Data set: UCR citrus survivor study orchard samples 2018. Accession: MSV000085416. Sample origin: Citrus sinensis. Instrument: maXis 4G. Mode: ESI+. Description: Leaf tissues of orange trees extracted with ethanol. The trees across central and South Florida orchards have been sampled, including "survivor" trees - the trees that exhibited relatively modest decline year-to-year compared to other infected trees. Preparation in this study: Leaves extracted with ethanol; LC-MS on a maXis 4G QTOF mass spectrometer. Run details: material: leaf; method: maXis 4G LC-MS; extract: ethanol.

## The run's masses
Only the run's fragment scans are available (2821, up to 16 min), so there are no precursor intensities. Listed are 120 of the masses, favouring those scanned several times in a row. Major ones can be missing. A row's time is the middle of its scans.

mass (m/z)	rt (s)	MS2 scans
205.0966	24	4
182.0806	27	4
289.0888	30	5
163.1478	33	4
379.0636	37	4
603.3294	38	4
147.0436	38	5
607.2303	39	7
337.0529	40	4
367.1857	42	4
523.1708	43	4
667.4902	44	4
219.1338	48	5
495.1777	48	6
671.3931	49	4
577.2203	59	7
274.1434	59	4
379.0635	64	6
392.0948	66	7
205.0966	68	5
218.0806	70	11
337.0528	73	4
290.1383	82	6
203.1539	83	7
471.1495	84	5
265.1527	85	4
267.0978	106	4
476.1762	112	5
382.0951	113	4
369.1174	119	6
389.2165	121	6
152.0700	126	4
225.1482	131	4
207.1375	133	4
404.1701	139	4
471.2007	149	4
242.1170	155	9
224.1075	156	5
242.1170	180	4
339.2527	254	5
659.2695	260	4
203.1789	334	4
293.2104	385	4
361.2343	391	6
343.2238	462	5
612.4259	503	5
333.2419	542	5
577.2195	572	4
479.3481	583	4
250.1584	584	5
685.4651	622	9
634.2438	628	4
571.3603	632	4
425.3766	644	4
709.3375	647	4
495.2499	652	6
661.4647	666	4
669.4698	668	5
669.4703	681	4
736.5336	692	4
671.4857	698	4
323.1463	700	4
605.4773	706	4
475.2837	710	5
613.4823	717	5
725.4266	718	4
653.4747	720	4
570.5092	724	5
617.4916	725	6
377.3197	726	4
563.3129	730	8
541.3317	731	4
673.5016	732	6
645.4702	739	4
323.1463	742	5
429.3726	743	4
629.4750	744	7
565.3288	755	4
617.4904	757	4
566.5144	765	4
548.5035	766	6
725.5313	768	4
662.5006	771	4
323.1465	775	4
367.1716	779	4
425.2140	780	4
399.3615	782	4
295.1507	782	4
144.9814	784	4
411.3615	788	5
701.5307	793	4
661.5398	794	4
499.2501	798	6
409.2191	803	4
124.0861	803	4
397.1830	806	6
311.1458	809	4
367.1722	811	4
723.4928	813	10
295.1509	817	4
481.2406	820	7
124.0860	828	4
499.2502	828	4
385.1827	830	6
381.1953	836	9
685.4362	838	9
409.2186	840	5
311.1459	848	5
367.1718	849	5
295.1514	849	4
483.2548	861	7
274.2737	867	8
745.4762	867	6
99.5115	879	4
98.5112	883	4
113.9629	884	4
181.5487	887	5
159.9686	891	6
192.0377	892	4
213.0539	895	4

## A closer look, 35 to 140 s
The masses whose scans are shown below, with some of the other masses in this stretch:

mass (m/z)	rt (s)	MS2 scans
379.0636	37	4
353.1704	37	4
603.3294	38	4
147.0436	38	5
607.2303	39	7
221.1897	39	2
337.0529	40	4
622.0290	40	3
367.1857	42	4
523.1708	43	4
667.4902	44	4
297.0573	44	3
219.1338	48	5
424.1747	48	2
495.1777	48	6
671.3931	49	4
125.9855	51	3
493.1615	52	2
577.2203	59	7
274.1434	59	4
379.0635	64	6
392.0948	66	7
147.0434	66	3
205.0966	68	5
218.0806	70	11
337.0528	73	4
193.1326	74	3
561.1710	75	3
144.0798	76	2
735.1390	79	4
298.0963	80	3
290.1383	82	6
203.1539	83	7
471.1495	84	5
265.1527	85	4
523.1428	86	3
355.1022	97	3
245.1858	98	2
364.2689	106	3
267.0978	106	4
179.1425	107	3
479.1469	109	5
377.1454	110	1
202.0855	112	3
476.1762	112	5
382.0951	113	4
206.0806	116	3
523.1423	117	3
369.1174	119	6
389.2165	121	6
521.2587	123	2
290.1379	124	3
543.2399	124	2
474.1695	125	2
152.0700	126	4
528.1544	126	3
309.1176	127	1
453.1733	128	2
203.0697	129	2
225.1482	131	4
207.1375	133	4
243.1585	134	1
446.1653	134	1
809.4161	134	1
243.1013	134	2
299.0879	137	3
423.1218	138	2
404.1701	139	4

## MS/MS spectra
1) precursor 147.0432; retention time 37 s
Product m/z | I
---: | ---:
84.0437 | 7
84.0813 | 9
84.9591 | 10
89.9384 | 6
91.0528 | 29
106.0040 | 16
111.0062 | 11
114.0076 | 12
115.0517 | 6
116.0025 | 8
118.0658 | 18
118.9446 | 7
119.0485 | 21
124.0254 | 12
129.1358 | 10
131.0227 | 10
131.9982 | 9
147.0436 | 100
Precursor loses CO to 119.0485. Small ions: 84.0437 C4H6NO+.

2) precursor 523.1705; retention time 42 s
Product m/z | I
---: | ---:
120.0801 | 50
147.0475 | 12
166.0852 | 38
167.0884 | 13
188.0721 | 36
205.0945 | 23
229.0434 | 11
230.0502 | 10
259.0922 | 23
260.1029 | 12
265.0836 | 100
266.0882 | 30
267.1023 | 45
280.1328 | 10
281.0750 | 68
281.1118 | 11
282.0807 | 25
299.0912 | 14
Small ions: 120.0801 C8H10N+. Tentative formulas, best first: C22H32N2NaO9S+, score 0.17.

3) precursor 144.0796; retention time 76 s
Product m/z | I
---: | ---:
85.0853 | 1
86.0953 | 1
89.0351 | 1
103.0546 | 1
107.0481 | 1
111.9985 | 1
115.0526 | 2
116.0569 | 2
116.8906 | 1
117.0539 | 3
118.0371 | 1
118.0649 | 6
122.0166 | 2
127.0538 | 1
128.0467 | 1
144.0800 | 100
Composition C10H10N+; not identified further. This scan alone may not settle the call.

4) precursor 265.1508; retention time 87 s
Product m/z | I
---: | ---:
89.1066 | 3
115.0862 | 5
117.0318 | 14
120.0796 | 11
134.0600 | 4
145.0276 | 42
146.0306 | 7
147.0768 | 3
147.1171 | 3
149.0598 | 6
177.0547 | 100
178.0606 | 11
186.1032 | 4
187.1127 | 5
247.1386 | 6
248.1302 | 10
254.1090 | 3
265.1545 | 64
Small ions: 115.0862 C5H11N2O+.

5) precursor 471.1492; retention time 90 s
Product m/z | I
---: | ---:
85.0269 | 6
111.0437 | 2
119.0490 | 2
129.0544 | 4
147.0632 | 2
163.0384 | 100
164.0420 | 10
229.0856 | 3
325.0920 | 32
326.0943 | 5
Tentative composition C21H27O12+. This scan alone may not settle the call. Estimated probability 0.79.
Annotated peaks:
  163.0384: C9H7O3+
Candidates for C21H26O12 [M+H]+, with the chance of each:
  CC1OC(OCC2OC(Oc3ccc4ccc(=O)oc4c3)C(O)C(O)C2O)C(O)C(O)C1O, p=10%
  CC1OC(OC2C(Oc3ccc4ccc(=O)oc4c3)OC(CO)C(O)C2O)C(O)C(O)C1O, p=5%
  none of these, p=85%

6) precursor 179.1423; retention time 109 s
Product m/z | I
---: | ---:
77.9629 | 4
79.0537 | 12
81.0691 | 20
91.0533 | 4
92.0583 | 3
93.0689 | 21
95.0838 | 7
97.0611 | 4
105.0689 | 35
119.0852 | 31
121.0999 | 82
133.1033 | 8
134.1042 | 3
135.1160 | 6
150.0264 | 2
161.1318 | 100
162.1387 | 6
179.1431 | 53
Ion C12H19O+, likely [M+H]+ of C12H18O; structure open. Estimated probability 0.79.
Annotated peaks:
  79.0537: C6H7+ (loss of C6H12O)
  81.0691: C6H9+ (loss of C6H10O)
  91.0533: C7H7+ (loss of C5H12O)
  93.0689: C7H9+ (loss of C5H10O)
  105.0689: C8H9+ (loss of C4H10O)
  119.0852: C9H11+ (loss of C3H8O)
  121.0999: C9H13+ (loss of C3H6O)
  135.1160: C10H15+ (loss of C2H4O)
  161.1318: C12H17+ (loss of H2O)
  179.1431: C12H19O+ (precursor)

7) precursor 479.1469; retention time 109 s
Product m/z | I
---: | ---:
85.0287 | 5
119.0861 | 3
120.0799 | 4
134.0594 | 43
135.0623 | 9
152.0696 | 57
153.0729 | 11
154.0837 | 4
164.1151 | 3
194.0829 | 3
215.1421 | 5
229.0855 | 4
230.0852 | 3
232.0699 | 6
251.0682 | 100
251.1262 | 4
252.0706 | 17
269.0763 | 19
Tentative composition C28H24NaO6+. This scan alone may not settle the call.

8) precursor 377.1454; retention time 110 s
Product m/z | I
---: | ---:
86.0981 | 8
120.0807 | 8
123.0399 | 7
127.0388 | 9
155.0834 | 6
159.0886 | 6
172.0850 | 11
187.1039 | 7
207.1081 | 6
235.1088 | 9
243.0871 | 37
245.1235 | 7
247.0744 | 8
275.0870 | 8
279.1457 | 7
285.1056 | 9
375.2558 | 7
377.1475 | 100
Small ions: 127.0388 C6H7O3+, 120.0807 C8H10N+.

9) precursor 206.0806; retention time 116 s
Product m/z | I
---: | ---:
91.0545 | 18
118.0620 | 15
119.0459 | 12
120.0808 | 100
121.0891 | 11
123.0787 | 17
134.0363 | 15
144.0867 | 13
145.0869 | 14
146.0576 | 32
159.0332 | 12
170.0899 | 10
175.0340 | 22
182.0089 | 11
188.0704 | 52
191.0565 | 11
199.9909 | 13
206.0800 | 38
Composition C11H12NO3+; not identified further. May be an in-source fragment. Estimated probability 0.96.
Annotated peaks:
  91.0545: C7H7+ (loss of C4H5NO3)
  120.0808: C8H10N+ (loss of C3H2O3)
  134.0363: C8H6O2+•
  145.0869: C10H11N+•
  188.0704: C11H10NO2+ (loss of H2O)
  191.0565: C10H9NO3+•
  206.0800: C11H12NO3+ (precursor)

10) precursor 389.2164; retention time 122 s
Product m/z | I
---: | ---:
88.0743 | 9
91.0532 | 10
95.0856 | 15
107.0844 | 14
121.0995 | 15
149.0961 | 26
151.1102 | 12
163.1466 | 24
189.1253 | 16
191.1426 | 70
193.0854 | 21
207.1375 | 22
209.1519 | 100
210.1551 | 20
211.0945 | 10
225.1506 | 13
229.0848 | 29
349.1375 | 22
Ion C19H33O8+, likely [M+H]+ of C19H32O8; structure open. Estimated probability 0.95.
Annotated peaks:
  91.0532: C7H7+
  95.0856: C7H11+
  107.0844: C8H11+
  149.0961: C10H13O+
  151.1102: C10H15O+
  163.1466: C12H19+
  191.1426: C13H19O+ (loss of C6H14O7)
  193.0854: C11H13O3+
  207.1375: C13H19O2+ (loss of C6H14O6)
  209.1519: C13H21O2+ (loss of C6H12O6)
  211.0945: C11H15O4+ (loss of C8H18O4)

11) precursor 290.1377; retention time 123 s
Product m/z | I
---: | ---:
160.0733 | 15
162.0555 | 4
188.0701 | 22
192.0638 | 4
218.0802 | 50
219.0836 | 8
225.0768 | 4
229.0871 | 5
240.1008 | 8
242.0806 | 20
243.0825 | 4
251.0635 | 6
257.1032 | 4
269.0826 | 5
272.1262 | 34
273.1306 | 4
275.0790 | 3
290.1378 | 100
Ion C16H20NO4+, likely [M+H]+ of C16H19NO4; structure open. Estimated probability 0.89.
Annotated peaks:
  188.0701: C11H10NO2+ (loss of C5H10O2)
  192.0638: C10H10NO3+ (loss of C6H10O)
  218.0802: C12H12NO3+ (loss of C4H8O)
  240.1008: C15H14NO2+
  242.0806: C14H12NO3+
  272.1262: C16H18NO3+ (loss of H2O)
  290.1378: C16H20NO4+ (precursor)
Candidates for C16H19NO4 [M+H]+, with the chance of each:
  Balfourodine, COc1cccc2c(=O)c3c(n(C)c12)OC(C(C)(C)O)C3, p=12%
  COc1cccc2c3c(c(=O)n(C)c12)CC(C(C)(C)O)O3, p=12%
  COc1c2c(nc3c(OC)cccc13)OC(C)(C)C(O)C2, p=7%
  COc1c2c(nc3c(OC)cccc13)OC(C(C)(C)O)C2, p=4%
  none of these, p=65%

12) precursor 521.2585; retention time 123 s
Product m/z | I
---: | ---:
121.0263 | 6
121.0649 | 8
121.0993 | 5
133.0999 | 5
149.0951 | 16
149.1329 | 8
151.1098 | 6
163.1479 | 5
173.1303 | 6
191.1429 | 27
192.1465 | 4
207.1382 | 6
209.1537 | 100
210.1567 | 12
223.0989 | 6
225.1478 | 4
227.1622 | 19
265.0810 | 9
Composition C24H41O12+; not identified further. This scan alone may not settle the call.

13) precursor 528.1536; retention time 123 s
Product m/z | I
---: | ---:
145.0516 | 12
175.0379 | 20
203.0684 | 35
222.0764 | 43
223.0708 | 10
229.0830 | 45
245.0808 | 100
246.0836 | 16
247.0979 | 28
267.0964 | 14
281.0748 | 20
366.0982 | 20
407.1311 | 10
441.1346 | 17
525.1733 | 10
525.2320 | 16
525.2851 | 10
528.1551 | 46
Ion C23H30NO11S+, likely [M+H]+ of C23H29NO11S; structure open. This scan alone may not settle the call. Estimated probability 0.73.
Annotated peaks:
  145.0516: C9H7NO+•
  175.0379: C10H7O3+
  203.0684: C12H11O3+
  245.0808: C14H13O4+
  366.0982: C17H20NO6S+ (loss of C6H10O5)
  407.1311: C20H23O9+ (loss of C3H7NO2S)
  528.1551: C23H30NO11S+ (precursor)
Candidates for C23H29NO11S [M+H]+, with the chance of each:
  CC1(C)Oc2ccc3ccc(=O)oc3c2C(SCC(N)C(=O)O)C1OC1OC(CO)C(O)C(O)C1O (in silico), p=14%
  none of these, p=86%

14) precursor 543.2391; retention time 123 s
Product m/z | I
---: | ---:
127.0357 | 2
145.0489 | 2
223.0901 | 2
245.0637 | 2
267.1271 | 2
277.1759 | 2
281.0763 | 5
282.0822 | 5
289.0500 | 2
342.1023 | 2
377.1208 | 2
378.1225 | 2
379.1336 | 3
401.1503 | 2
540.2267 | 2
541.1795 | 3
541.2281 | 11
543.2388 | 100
Composition C24H40NaO12+; not identified further. Another ion of the same compound would help confirm this.

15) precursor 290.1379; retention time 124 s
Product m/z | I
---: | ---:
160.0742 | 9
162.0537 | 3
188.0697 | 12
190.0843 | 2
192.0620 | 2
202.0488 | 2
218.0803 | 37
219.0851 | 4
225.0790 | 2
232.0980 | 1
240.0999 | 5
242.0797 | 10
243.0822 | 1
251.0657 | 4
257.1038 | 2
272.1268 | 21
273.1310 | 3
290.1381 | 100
Ion C16H20NO4+, likely [M+H]+ of C16H19NO4; structure open. Estimated probability 0.90.
Annotated peaks:
  160.0742: C10H10NO+ (loss of C6H10O3)
  162.0537: C9H8NO2+ (loss of C7H12O2)
  188.0697: C11H10NO2+ (loss of C5H10O2)
  202.0488: C11H8NO3+ (loss of C5H12O)
  218.0803: C12H12NO3+ (loss of C4H8O)
  240.0999: C15H14NO2+
  242.0797: C14H12NO3+
  272.1268: C16H18NO3+ (loss of H2O)
  290.1381: C16H20NO4+ (precursor)
Candidates for C16H19NO4 [M+H]+, with the chance of each:
  Balfourodine, COc1cccc2c(=O)c3c(n(C)c12)OC(C(C)(C)O)C3, p=12%
  COc1cccc2c3c(c(=O)n(C)c12)CC(C(C)(C)O)O3, p=12%
  COc1c2c(nc3c(OC)cccc13)OC(C)(C)C(O)C2, p=7%
  COc1c2c(nc3c(OC)cccc13)OC(C(C)(C)O)C2, p=4%
  none of these, p=65%

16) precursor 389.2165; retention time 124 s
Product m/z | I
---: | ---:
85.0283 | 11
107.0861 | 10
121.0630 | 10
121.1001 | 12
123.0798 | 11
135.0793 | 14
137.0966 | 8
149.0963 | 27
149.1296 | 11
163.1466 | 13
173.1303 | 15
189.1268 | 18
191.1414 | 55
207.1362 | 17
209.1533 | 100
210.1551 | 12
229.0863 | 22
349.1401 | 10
Ion C19H33O8+, likely [M+H]+ of C19H32O8; structure open. Estimated probability 0.97.
Annotated peaks:
  85.0283: C4H5O2+
  121.1001: C9H13+
  123.0798: C8H11O+
  135.0793: C9H11O+
  149.0963: C10H13O+
  163.1466: C12H19+
  189.1268: C13H17O+
  191.1414: C13H19O+ (loss of C6H14O7)
  207.1362: C13H19O2+ (loss of C6H14O6)
  209.1533: C13H21O2+ (loss of C6H12O6)

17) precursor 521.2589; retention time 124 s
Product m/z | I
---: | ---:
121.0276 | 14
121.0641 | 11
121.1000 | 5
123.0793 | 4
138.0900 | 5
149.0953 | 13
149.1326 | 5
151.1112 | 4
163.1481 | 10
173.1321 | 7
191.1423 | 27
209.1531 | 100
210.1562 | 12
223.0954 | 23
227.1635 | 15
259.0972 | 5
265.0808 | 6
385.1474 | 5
Ion C24H41O12+, likely [M+H]+ of C24H40O12; structure open. Estimated probability 0.94.
Annotated peaks:
  121.0276: C7H5O2+
  121.0641: C8H9O+
  121.1000: C9H13+
  123.0793: C8H11O+
  149.0953: C10H13O+
  149.1326: C11H17+
  151.1112: C10H15O+
  163.1481: C12H19+
  173.1321: C13H17+
  191.1423: C13H19O+
  209.1531: C13H21O2+
  223.0954: C12H15O4+
  227.1635: C13H23O3+

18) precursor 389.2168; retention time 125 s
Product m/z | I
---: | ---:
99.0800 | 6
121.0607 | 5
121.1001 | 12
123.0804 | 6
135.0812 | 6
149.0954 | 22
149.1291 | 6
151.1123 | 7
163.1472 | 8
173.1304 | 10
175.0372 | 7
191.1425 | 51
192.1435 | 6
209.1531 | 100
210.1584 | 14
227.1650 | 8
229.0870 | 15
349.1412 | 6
Ion C19H33O8+, likely [M+H]+ of C19H32O8; structure open. Estimated probability 0.93. Likely class: Fatty Acyls.
Annotated peaks:
  99.0800: C6H11O+
  121.1001: C9H13+
  123.0804: C8H11O+
  149.0954: C10H13O+
  163.1472: C12H19+
  175.0372: C10H7O3+
  191.1425: C13H19O+ (loss of C6H14O7)
  209.1531: C13H21O2+ (loss of C6H12O6)

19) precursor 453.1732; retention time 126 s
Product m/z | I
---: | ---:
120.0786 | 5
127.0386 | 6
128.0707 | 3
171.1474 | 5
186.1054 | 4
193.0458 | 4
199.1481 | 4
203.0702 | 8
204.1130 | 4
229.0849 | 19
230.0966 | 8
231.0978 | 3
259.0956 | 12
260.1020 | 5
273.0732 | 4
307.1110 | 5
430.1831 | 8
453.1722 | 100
Tentative composition C20H30NaO10+. Another ion of the same compound would help confirm this. Estimated probability 0.60.
Annotated peaks:
  127.0386: C6H7O3+
  193.0458: C8H10NaO4+
  199.1481: C15H19+
  203.0702: C12H11O3+
  204.1130: C13H16O2+•
  229.0849: C14H13O3+
  273.0732: C13H14NaO5+ (loss of C7H16O5)
  430.1831: C20H30O10+•
  453.1722: C20H30NaO10+ (precursor)

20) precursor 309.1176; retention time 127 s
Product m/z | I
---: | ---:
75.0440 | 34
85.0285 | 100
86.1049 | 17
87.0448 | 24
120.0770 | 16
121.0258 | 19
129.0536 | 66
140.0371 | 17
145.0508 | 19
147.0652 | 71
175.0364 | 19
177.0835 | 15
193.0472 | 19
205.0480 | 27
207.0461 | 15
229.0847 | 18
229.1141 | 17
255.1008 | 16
Precursor loses C6H10O5 to 147.0652, C6H12O6 to 129.0536. Small ions: 85.0285 C4H5O2+, 75.0440 C3H7O2+.

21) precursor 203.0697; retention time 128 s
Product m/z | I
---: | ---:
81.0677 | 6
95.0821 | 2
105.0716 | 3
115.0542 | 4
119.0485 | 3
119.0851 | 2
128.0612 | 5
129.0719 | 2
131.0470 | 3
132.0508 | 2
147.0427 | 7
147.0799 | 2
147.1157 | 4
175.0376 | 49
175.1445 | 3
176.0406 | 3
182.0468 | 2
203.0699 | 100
Ion C12H11O3+, likely [M+H]+ of C12H10O3; structure open. Estimated probability 0.75.
Annotated peaks:
  115.0542: C9H7+ (loss of C3H4O3)
  119.0485: C8H7O+ (loss of C4H4O2)
  147.0427: C9H7O2+ (loss of C3H4O)
  175.0376: C10H7O3+ (loss of C2H4)
  203.0699: C12H11O3+ (precursor)
Candidates for C12H10O3 [M+H]+, with the chance of each:
  8-hydroxy-7-prop-2-enylchromen-2-one, C=CCc1ccc2ccc(=O)oc2c1O, p=6%
  7-hydroxy-6-prop-2-enylchromen-2-one, C=CCc1cc2ccc(=O)oc2cc1O, p=4%
  none of these, p=90%

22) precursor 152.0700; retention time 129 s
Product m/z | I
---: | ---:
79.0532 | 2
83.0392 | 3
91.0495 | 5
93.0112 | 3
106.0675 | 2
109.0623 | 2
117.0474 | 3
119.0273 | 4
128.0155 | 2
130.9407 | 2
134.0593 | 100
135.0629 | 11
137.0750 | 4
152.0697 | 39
Ion C8H10NO2+, likely [M+H]+ of C8H9NO2; structure open. This scan alone may not settle the call. Estimated probability 0.93.
Annotated peaks:
  134.0593: C8H8NO+ (loss of H2O)
  152.0697: C8H10NO2+ (precursor)
Candidates for C8H9NO2 [M+H]+, with the chance of each:
  N-Methylanthranilic Acid, CNc1ccccc1C(=O)O, p=14%
  2-Amino-3-methylbenzoic acid, Cc1cccc(C(=O)O)c1N, p=6%
  none of these, p=80%

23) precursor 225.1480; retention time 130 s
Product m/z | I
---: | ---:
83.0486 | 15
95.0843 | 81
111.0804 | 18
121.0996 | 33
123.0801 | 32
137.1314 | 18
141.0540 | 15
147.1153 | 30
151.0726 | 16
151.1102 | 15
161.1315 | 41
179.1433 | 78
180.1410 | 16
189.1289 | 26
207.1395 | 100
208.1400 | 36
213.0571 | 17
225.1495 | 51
Precursor loses CH2O2 to 179.1433, CH2O2 + H2O to 161.1315. Small ions: 161.1315 C12H17+, 141.0540 C7H9O3+, 137.1314 C10H17+, 123.0801 C8H11O+, 111.0804 C7H11O+, 95.0843 C7H11+.

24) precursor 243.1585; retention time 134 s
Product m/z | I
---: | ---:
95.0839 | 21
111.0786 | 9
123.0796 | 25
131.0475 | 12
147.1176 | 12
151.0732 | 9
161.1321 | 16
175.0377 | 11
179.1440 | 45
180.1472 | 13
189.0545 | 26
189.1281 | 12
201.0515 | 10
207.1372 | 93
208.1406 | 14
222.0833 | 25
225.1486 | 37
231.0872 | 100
Composition C13H23O4+; not identified further. Another ion of the same compound would help confirm this.

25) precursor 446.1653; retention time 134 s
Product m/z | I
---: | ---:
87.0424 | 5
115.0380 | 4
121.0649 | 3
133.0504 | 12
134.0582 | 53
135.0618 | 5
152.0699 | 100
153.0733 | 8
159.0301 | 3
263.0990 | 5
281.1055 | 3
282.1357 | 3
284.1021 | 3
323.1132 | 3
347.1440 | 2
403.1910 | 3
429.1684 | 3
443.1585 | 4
Ion C19H28NO11+, likely [M+H]+ of C19H27NO11; structure open. This scan alone may not settle the call. Estimated probability 0.74.
Annotated peaks:
  152.0699: C8H10NO2+
Candidates for C19H27NO11 [M+H]+, with the chance of each:
  Lucuminamide, NC(=O)C(OC1OC(COC2OCC(O)C(O)C2O)C(O)C(O)C1O)c1ccccc1, p=27%
  none of these, p=73%

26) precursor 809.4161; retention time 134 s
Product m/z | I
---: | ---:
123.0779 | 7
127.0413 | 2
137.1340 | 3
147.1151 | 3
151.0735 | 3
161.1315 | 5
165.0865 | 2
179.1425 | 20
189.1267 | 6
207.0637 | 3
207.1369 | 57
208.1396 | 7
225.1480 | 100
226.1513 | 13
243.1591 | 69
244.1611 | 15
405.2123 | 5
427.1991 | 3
Tentative composition C38H65O18+. Estimated probability 0.51.
Annotated peaks:
  161.1315: C12H17+
  179.1425: C12H19O+
  189.1267: C13H17O+
  207.1369: C13H19O2+
  225.1480: C13H21O3+
  243.1591: C13H23O4+

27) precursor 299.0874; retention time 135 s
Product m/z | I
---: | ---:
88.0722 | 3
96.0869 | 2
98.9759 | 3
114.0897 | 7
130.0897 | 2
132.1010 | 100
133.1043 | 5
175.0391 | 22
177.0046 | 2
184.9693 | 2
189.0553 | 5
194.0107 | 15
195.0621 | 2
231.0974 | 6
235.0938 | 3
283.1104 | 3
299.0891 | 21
Tentative composition C15H16NaO5+. This scan alone may not settle the call. Much of the strong signal is not assigned to this ion.

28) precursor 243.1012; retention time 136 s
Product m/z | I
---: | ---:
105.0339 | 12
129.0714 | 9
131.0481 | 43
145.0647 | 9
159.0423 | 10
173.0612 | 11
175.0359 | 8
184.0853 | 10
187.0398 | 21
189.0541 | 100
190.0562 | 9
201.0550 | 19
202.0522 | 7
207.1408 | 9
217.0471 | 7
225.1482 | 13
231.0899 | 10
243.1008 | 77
Composition C15H15O3+; not identified further. This scan alone may not settle the call. Estimated probability 0.97.
Annotated peaks:
  105.0339: C7H5O+ (loss of C8H10O2)
  131.0481: C9H7O+ (loss of C6H8O2)
  145.0647: C10H9O+ (loss of C5H6O2)
  189.0541: C11H9O3+ (loss of C4H6)
  243.1008: C15H15O3+ (precursor)
Candidates, with the chance of each:
  Meranzin, COc1ccc2ccc(=O)oc2c1CC(O)C(C)(C)O as [M+H-2H2O]+, p=6%
  Auraptenol, C=C(C)C(O)Cc1c(OC)ccc2ccc(=O)oc12 as [M+H-H2O]+, p=5%
  none of these, p=89%

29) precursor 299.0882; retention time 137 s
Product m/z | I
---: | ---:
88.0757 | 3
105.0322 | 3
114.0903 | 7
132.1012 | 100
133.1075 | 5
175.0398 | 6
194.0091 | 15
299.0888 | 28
Ion C13H19N2O2S2+, likely [M+H]+ of C13H18N2O2S2; structure open. Estimated probability 0.98.
Annotated peaks:
  114.0903: C6H12NO+ (loss of C7H7NOS2)
  132.1012: C6H14NO2+ (loss of C7H5NS2)
  194.0091: C9H8NS2+ (loss of C4H11NO2)
  299.0888: C13H19N2O2S2+ (precursor)
Candidates for C13H18N2O2S2 [M+H]+, with the chance of each:
  OCCN(CCO)CCSc1nc2ccccc2s1 (in silico), p=21%
  none of these, p=79%

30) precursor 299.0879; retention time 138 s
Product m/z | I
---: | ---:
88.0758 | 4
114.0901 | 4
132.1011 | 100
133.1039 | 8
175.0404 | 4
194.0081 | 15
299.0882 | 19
Ion C13H19N2O2S2+, likely [M+H]+ of C13H18N2O2S2; structure open. Estimated probability 0.99.
Annotated peaks:
  88.0758: C4H10NO+
  114.0901: C6H12NO+ (loss of C7H7NOS2)
  132.1011: C6H14NO2+ (loss of C7H5NS2)
  194.0081: C9H8NS2+ (loss of C4H11NO2)
  299.0882: C13H19N2O2S2+ (precursor)
Candidates for C13H18N2O2S2 [M+H]+, with the chance of each:
  OCCN(CCO)CCSc1nc2ccccc2s1 (in silico), p=21%
  none of these, p=79%

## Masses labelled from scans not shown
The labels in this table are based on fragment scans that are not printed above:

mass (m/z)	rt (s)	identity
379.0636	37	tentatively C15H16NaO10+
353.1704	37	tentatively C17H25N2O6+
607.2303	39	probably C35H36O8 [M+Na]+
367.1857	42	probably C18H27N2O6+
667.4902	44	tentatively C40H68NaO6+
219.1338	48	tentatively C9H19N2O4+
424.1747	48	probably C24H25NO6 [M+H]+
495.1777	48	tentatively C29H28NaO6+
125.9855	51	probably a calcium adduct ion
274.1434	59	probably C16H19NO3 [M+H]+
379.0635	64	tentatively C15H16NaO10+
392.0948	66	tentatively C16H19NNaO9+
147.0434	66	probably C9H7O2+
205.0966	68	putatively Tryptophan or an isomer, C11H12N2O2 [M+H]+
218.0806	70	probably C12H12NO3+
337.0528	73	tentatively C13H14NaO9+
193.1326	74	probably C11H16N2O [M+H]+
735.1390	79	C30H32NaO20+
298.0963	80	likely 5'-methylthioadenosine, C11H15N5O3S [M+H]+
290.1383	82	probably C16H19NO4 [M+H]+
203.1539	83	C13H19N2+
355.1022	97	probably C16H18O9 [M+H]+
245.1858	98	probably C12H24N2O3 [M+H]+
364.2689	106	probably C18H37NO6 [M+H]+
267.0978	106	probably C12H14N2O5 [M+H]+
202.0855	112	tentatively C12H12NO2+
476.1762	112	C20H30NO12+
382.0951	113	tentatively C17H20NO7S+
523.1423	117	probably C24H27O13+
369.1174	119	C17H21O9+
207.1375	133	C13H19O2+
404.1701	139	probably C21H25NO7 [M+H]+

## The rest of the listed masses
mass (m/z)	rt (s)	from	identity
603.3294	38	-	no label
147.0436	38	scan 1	no label
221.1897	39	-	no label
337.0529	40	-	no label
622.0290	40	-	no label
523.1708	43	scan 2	no label
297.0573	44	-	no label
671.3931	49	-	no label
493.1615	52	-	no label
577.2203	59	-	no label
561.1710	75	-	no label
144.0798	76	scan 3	probably C10H10N+
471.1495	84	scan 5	tentatively C21H27O12+
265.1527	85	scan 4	no label
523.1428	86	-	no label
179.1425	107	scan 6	probably C12H18O [M+H]+
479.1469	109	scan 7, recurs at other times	tentatively C28H24NaO6+ (perhaps background, or a peak's tail)
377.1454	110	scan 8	no label
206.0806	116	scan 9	C11H12NO3+
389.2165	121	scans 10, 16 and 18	probably C19H32O8 [M+H]+
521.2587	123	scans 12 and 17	probably C24H40O12 [M+H]+
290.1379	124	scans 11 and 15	probably C16H19NO4 [M+H]+
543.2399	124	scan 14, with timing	probably [M+Na]+ of the molecule that gives 521.2587 (C24H40O12)
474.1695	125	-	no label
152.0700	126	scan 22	probably C8H9NO2 [M+H]+
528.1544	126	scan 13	probably C23H29NO11S [M+H]+
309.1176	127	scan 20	no label
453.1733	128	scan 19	tentatively C20H30NaO10+
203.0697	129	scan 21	probably C12H10O3 [M+H]+
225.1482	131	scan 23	no label
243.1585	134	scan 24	probably C13H23O4+
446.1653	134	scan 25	probably C19H27NO11 [M+H]+
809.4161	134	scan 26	tentatively C38H65O18+
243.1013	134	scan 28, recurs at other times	probably C15H15O3+ (perhaps background, or a peak's tail)
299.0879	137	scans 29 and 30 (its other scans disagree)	probably C13H18N2O2S2 [M+H]+
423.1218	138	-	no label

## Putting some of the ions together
- At 123 s, 2 masses probably come from one molecule, C24H40O12: 521.2587 [M+H]+ and 543.2399 [M+Na]+.